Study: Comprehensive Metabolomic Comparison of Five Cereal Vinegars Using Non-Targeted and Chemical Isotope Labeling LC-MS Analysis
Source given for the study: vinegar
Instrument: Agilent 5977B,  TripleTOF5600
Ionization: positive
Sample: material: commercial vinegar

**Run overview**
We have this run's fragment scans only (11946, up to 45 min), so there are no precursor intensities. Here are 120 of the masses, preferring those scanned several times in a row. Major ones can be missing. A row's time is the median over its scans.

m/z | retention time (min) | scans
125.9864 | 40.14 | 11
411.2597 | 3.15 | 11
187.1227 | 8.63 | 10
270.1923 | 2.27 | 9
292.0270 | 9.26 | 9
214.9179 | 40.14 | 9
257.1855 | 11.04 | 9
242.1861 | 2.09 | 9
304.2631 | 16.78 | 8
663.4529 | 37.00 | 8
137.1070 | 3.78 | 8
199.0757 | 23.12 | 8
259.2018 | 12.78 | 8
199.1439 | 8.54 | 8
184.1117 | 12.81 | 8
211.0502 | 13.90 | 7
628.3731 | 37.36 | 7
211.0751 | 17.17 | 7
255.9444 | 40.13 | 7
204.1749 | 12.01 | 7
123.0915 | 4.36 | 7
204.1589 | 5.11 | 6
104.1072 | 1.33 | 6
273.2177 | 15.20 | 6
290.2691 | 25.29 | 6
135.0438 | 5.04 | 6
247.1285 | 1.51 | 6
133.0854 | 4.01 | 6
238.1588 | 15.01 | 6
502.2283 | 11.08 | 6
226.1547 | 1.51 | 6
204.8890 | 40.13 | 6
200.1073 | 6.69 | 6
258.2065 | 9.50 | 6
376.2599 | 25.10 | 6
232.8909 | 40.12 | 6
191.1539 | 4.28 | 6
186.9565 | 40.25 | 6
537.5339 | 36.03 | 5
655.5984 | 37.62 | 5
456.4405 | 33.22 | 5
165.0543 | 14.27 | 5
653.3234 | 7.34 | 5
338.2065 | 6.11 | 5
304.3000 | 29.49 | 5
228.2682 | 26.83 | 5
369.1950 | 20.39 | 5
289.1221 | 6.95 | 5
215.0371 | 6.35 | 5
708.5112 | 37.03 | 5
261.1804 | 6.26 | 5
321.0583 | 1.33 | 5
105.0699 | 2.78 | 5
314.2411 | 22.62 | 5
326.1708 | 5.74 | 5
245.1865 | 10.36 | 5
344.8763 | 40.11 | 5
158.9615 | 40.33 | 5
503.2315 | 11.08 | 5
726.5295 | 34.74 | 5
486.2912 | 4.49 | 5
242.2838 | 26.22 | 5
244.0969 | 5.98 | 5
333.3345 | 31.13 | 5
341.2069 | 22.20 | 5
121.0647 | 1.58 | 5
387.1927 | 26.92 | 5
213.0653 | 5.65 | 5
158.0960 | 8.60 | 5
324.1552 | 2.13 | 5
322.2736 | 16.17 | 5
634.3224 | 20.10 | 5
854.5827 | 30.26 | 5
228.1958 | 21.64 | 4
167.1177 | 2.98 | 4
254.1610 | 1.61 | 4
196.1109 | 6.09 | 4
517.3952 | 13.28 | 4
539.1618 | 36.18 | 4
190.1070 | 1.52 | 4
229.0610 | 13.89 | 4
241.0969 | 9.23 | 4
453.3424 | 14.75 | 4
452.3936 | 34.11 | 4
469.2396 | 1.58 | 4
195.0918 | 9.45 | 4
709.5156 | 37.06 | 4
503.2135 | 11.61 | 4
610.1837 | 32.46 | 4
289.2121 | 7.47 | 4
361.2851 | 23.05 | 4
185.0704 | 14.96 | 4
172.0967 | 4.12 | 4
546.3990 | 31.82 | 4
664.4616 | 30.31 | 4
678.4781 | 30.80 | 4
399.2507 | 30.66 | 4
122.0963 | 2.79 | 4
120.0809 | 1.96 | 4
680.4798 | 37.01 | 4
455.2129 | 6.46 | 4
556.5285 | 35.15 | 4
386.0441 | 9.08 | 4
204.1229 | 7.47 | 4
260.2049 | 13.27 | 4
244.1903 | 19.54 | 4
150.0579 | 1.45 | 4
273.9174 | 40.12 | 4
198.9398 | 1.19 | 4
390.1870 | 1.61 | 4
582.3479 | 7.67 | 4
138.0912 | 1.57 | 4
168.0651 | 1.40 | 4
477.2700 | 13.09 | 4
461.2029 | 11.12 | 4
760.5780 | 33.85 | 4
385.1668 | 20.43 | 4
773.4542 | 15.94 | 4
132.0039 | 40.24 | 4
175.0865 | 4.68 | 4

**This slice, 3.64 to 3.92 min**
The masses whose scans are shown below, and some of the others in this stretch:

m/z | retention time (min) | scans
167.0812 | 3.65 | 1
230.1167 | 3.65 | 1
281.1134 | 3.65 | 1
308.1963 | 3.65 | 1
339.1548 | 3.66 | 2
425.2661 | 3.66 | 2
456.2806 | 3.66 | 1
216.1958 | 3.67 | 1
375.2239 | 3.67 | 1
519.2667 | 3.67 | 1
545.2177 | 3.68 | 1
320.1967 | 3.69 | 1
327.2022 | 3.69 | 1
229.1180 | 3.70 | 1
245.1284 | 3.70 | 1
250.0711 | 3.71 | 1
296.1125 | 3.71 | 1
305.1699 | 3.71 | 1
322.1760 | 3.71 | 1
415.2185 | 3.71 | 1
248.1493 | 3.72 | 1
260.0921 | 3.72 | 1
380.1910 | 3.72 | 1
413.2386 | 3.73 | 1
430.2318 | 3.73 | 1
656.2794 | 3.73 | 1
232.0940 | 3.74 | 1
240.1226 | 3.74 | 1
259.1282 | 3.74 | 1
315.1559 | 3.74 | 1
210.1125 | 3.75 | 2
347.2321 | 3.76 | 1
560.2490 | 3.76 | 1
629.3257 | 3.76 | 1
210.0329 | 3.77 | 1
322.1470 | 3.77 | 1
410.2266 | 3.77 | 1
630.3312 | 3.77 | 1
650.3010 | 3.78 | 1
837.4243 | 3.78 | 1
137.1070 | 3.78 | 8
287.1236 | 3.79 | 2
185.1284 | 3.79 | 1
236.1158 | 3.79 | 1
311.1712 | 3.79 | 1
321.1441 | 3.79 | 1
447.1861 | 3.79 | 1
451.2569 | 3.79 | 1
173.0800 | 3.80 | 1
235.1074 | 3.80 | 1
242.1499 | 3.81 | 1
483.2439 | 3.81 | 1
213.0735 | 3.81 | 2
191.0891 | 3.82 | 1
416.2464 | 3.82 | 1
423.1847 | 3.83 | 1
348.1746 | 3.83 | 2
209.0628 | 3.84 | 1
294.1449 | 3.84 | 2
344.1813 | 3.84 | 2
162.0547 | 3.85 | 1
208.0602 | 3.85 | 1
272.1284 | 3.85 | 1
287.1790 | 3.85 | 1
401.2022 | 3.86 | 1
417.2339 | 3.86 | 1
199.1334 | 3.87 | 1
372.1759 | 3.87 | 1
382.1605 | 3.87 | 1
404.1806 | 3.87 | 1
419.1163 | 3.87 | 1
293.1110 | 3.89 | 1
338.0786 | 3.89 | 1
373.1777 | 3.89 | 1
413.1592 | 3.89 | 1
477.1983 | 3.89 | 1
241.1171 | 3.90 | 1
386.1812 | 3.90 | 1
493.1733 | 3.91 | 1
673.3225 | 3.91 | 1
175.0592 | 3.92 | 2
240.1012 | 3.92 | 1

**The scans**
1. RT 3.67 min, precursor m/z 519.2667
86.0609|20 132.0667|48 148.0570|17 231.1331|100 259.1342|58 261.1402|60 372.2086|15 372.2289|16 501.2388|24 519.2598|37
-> By mass alone: 132.0667 C5H10NO3+, 86.0609 C4H8NO+. No formula scored well. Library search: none.

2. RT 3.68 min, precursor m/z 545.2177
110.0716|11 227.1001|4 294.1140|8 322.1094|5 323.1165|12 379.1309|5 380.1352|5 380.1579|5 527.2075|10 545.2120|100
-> Losses from the precursor: H2O to 527.2075. No formula scored well. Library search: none.

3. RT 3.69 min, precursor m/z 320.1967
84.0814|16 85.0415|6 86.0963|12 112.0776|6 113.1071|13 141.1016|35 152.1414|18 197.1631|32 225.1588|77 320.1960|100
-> The ion is C17H26N3O3+. (p = 0.95).
Fragment ions:
- 84.0814 = C5H10N+
- 86.0963 = C5H12N+
- 113.1071 = C6H13N2+
- 141.1016 = C7H13N2O+
- 225.1588 = C12H21N2O2+
- 320.1960 = precursor

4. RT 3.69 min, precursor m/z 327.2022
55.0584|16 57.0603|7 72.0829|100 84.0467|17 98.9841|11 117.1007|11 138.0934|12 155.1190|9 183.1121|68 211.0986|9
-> Tentative composition C15H27N4O4+. Another ion of the same compound would help confirm this. Some main peaks are unassigned, so the spectrum may be mixed.

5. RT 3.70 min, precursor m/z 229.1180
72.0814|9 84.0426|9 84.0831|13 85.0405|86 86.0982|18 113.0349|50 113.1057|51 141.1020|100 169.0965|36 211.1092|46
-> The ion is C10H17N2O4+. (p = 1.00). Class: Carboxylic acids and derivatives.
Fragment ions:
- 72.0814 = C4H10N+
- 85.0405 = C3H5N2O+
- 113.0349 = C4H5N2O2+
- 141.1020 = C7H13N2O+
- 169.0965 = C8H13N2O2+
- 211.1092 = C10H15N2O3+

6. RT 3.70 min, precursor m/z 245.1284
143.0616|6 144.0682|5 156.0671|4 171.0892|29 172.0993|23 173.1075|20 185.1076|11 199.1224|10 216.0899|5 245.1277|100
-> Likely formula C14H16N2O2 ([M+H]+, ion C14H17N2O2+). (p = 0.83).
Fragment ions:
- 143.0616 = C9H7N2+
- 144.0682 = C9H8N2+•
- 172.0993 = C11H12N2+•
- 173.1075 = C11H13N2+
- 185.1076 = C12H13N2+
- 199.1224 = C13H15N2+
- 216.0899 = C12H12N2O2+•
- 245.1277 = precursor

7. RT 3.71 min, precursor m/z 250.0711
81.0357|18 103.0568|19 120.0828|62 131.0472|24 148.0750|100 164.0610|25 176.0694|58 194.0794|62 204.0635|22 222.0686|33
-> No formula scored well. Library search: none.

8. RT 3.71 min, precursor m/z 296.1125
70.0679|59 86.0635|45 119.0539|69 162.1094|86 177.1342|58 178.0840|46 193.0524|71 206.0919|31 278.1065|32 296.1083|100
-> Tentative composition C14H18NO6+.

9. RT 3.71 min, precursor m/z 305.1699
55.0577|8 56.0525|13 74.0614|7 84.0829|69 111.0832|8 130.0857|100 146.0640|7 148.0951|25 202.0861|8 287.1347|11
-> By mass alone: 74.0614 C3H8NO+. No formula scored well. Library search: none.

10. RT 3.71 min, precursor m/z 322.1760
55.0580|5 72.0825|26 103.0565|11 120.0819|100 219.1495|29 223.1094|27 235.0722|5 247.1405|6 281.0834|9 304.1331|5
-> Likely Val-Phe-Gly, CC(C)C(N)C(=O)NC(Cc1ccccc1)C(=O)NCC(=O)O or a close isomer (C16H23N3O4, [M+H]+). (p = 0.74). Class: Polypeptides.
Fragment ions:
- 120.0819 = C8H10N+
- 219.1495 = C13H19N2O+
- 223.1094 = C11H15N2O3+
- 235.0722 = C11H11N2O4+

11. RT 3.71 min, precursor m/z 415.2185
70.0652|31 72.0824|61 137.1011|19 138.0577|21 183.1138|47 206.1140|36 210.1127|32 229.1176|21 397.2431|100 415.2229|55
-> By mass alone: 70.0652 C4H8N+. Commonly read as 70.0652 (proline immonium), though other structures fit. No formula scored well. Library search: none.

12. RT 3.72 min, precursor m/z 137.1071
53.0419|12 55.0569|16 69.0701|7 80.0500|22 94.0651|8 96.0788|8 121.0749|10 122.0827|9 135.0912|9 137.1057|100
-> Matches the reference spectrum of 2,3,5,6-Tetramethylpyrazine. Formula C8H12N2, ion [M+H]+, structure Cc1nc(C)c(C)nc1C. (Organoheterocyclic compounds / Diazines).
Fragment ions:
- 69.0701 = C5H9+
- 80.0500 = C5H6N+
- 94.0651 = C6H8N+

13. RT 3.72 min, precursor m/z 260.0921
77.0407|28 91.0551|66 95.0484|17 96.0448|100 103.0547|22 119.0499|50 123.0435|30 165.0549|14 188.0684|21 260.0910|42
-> Tentative composition C14H14NO4+. (p = 0.83).
Fragment ions:
- 91.0551 = C7H7+
- 95.0484 = C6H7O+
- 96.0448 = C5H6NO+
- 103.0547 = C8H7+
- 119.0499 = C8H7O+
- 123.0435 = C7H7O2+
- 165.0549 = C9H9O3+
- 260.0910 = precursor

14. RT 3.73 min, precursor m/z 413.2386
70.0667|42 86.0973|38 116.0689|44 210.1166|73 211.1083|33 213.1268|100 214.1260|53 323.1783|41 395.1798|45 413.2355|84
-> By mass alone: 86.0973 C5H12N+. Commonly read as 86.0973 (leucine or isoleucine immonium), though other structures fit. No formula scored well. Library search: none.

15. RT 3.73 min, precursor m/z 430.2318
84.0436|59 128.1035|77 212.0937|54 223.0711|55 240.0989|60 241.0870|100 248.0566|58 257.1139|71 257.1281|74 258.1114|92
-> No formula scored well. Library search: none.

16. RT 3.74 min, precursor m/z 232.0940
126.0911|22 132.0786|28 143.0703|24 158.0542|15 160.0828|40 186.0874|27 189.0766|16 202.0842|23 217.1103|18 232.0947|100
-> Losses from the precursor: CH2O to 202.0842. No formula scored well. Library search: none.

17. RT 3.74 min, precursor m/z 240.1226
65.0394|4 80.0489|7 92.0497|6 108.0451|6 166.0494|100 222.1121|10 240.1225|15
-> Likely formula C12H17NO4 ([M+H]+, ion C12H18NO4+). (p = 0.81).
Fragment ions:
- 65.0394 = C5H5+
- 80.0489 = C5H6N+
- 92.0497 = C6H6N+
- 108.0451 = C6H6NO+
- 166.0494 = C8H8NO3+
- 222.1121 = C12H16NO3+
- 240.1225 = precursor

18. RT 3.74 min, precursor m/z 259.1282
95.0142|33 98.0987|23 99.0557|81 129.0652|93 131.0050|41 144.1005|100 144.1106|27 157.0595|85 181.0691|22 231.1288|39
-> Tentative composition C11H19N2O5+.

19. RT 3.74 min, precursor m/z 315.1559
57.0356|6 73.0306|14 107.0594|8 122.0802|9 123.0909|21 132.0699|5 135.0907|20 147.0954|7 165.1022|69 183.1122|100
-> Candidate ion formulas, none certain: C14H23N2O6+, score 0.09. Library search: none.

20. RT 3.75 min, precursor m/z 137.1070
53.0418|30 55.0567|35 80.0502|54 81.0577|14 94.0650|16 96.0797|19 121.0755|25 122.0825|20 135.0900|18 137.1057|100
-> [M+H]+, C8H12N2, Cc1nc(C)c(C)nc1C, 2,3,5,6-Tetramethylpyrazine [level 2]. Belongs to Organoheterocyclic compounds > Diazines.
Fragment ions:
- 80.0502 = C5H6N+
- 94.0650 = C6H8N+
- 121.0755 = C7H9N2+

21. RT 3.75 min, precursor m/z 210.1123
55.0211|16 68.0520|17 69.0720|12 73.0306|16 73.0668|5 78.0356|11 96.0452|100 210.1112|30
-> Tentative composition C11H16NO3+. This spectrum alone may not be enough to confirm it. (p = 0.70).
Fragment ions:
- 96.0452 = C5H6NO+
- 210.1112 = precursor

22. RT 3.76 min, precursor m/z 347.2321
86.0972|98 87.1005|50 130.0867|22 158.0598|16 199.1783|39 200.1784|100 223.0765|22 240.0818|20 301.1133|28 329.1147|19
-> Tentative composition C20H31N2O3+.

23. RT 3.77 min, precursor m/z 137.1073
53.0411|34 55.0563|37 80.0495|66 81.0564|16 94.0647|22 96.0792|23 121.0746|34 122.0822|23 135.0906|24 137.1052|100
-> Level 2: 2,3,5,6-Tetramethylpyrazine | C8H12N2 | [M+H]+ | Cc1nc(C)c(C)nc1C. Class: Organoheterocyclic compounds / Diazines.
Fragment ions:
- 80.0495 = C5H6N+
- 94.0647 = C6H8N+

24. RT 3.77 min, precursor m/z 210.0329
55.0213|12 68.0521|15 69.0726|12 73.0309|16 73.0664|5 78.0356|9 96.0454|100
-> By mass alone: 96.0454 C5H6NO+. Candidate ion formulas, none certain: C8H8N3O2S+, score 0.15. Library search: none.

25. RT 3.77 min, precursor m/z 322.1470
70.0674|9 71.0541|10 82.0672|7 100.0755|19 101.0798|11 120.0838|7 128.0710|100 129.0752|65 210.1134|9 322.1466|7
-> Likely formula C16H20N2O5 ([M+H]+, ion C16H21N2O5+). (p = 0.84) Class: Carboxylic acids and derivatives. What was isolated is the M+1 isotope of that ion.

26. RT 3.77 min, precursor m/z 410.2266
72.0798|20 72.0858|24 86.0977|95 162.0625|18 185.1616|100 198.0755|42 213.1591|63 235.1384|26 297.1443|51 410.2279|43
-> By mass alone: 86.0977 C5H12N+. Commonly read as 86.0977 (leucine or isoleucine immonium), though other structures fit. No formula scored well. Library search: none.

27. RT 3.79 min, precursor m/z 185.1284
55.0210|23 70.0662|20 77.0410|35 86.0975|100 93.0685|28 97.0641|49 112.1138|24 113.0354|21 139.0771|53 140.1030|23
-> The ion is C9H17N2O2+.

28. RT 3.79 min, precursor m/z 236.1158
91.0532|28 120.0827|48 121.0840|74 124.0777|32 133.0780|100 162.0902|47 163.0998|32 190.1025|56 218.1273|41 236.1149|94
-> No formula scored well. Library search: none.

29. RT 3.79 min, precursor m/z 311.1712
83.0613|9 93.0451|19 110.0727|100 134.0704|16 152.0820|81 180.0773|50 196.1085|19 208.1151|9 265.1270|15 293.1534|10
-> Likely formula C14H22N4O4 ([M+H]+, ion C14H23N4O4+). (p = 0.94). Class: Carboxylic acids and derivatives.
Fragment ions:
- 83.0613 = C4H7N2+
- 93.0451 = C5H5N2+
- 152.0820 = C7H10N3O+
- 180.0773 = C8H10N3O2+
- 196.1085 = C9H14N3O2+

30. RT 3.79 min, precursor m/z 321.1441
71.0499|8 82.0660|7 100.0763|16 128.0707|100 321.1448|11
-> Likely formula C16H20N2O5 ([M+H]+, ion C16H21N2O5+). (p = 0.99). Class: Carboxylic acids and derivatives.
Fragment ions:
- 71.0499 = C4H7O+
- 82.0660 = C5H8N+
- 100.0763 = C5H10NO+
- 128.0707 = C6H10NO2+
- 321.1448 = precursor
Candidates for C16H20N2O5 [M+H]+, with the chance of each:
- O=C(CN1CCCC1C(=O)O)NC(Cc1ccccc1)C(=O)O (in silico): 0.19
- none of these: 0.81

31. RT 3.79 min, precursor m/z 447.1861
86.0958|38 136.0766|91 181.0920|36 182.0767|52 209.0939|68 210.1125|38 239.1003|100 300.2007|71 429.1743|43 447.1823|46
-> By mass alone: 136.0766 C8H10NO+, 86.0958 C5H12N+. Commonly read as 136.0766 (tyrosine immonium), 86.0958 (leucine or isoleucine immonium), though other structures fit. No formula scored well. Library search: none.

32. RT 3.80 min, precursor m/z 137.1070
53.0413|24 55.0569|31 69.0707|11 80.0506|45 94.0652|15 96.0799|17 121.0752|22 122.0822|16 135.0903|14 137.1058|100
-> [M+H]+ of 2,3,5,6-Tetramethylpyrazine (C8H12N2); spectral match. Cc1nc(C)c(C)nc1C. Belongs to Organoheterocyclic compounds / Diazines.
Fragment ions:
- 69.0707 = C5H9+
- 80.0506 = C5H6N+
- 94.0652 = C6H8N+
- 96.0799 = C6H10N+
- 121.0752 = C7H9N2+

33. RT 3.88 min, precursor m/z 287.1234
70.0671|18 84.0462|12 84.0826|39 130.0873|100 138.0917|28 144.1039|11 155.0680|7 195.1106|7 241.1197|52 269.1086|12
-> Losses from the precursor: CH2O2 to 241.1197. By mass alone: 130.0873 C6H12NO2+. No formula scored well. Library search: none.

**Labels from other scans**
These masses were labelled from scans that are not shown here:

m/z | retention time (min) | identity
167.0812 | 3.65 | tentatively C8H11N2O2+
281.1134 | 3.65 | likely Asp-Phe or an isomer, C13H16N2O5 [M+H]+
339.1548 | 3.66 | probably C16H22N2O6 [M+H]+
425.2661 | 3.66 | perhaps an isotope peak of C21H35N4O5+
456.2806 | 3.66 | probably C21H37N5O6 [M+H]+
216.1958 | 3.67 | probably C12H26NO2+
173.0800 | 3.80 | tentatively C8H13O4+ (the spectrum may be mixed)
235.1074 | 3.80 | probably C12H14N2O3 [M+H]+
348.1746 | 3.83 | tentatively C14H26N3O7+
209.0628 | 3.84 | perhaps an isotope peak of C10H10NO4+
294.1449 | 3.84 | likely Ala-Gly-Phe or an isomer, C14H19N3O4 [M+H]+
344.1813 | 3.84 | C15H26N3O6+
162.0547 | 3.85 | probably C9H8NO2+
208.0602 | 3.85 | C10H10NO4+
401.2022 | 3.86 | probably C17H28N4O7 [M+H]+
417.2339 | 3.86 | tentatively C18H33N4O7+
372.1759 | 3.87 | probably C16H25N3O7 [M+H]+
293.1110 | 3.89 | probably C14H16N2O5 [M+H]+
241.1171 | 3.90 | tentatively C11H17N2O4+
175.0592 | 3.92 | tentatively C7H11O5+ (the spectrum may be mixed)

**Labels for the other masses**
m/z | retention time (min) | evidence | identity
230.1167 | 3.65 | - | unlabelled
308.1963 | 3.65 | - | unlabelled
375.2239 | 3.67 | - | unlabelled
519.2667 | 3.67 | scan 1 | unlabelled
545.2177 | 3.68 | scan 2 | unlabelled
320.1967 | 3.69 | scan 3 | C17H26N3O3+
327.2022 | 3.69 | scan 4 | tentatively C15H27N4O4+ (the spectrum may be mixed)
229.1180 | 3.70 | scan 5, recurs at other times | C10H17N2O4+ (perhaps background, or a peak's tail)
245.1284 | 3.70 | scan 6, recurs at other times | probably C14H16N2O2 [M+H]+ (perhaps background, or a peak's tail)
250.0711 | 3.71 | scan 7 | unlabelled
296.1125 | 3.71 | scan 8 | tentatively C14H18NO6+
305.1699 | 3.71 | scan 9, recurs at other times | unlabelled (perhaps background, or a peak's tail)
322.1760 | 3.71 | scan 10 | likely Val-Phe-Gly or an isomer, C16H23N3O4 [M+H]+
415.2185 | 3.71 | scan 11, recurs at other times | unlabelled (perhaps background, or a peak's tail)
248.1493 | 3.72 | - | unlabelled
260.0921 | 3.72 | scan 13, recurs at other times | tentatively C14H14NO4+ (perhaps background, or a peak's tail)
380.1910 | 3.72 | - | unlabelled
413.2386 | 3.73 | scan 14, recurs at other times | unlabelled (perhaps background, or a peak's tail)
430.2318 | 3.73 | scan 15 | unlabelled
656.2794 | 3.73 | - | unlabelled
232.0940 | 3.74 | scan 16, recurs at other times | unlabelled (perhaps background, or a peak's tail)
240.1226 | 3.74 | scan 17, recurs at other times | probably C12H17NO4 [M+H]+ (perhaps background, or a peak's tail)
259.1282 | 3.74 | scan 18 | tentatively C11H19N2O5+
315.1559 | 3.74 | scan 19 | unlabelled
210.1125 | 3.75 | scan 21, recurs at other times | tentatively C11H16NO3+ (perhaps background, or a peak's tail)
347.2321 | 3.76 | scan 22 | tentatively C20H31N2O3+
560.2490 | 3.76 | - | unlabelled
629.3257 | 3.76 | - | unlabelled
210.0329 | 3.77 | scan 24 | unlabelled
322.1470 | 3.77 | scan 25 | perhaps an isotope peak of C16H21N2O5+
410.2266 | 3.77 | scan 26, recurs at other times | unlabelled (perhaps background, or a peak's tail)
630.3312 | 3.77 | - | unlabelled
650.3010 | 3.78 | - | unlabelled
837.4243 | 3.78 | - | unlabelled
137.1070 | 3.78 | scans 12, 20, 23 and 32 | putatively 2,3,5,6-Tetramethylpyrazine, C8H12N2 [M+H]+
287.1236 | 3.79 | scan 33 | unlabelled
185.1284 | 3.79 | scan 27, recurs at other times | probably C9H17N2O2+ (perhaps background, or a peak's tail)
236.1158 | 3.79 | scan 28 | unlabelled
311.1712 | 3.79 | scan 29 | probably C14H22N4O4 [M+H]+
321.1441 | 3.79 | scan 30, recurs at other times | probably C16H20N2O5 [M+H]+ (perhaps background, or a peak's tail)
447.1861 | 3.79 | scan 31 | unlabelled
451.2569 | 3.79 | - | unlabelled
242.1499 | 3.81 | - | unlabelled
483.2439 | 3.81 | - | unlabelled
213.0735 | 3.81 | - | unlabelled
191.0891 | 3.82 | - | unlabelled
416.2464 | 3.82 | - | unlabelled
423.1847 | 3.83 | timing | probably [M+Na]+ of the molecule that gives 401.2022 (C17H28N4O7)
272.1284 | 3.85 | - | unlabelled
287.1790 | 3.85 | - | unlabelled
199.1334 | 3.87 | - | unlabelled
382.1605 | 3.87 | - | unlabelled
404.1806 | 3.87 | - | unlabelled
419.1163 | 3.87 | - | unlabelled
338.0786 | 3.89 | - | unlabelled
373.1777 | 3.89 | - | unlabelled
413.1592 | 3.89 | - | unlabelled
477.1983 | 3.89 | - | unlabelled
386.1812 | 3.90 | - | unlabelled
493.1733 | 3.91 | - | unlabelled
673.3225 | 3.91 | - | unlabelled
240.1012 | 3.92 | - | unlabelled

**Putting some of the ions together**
- At 3.86 min, 2 masses probably come from one molecule, C17H28N4O7: 401.2022 [M+H]+ and 423.1847 [M+Na]+.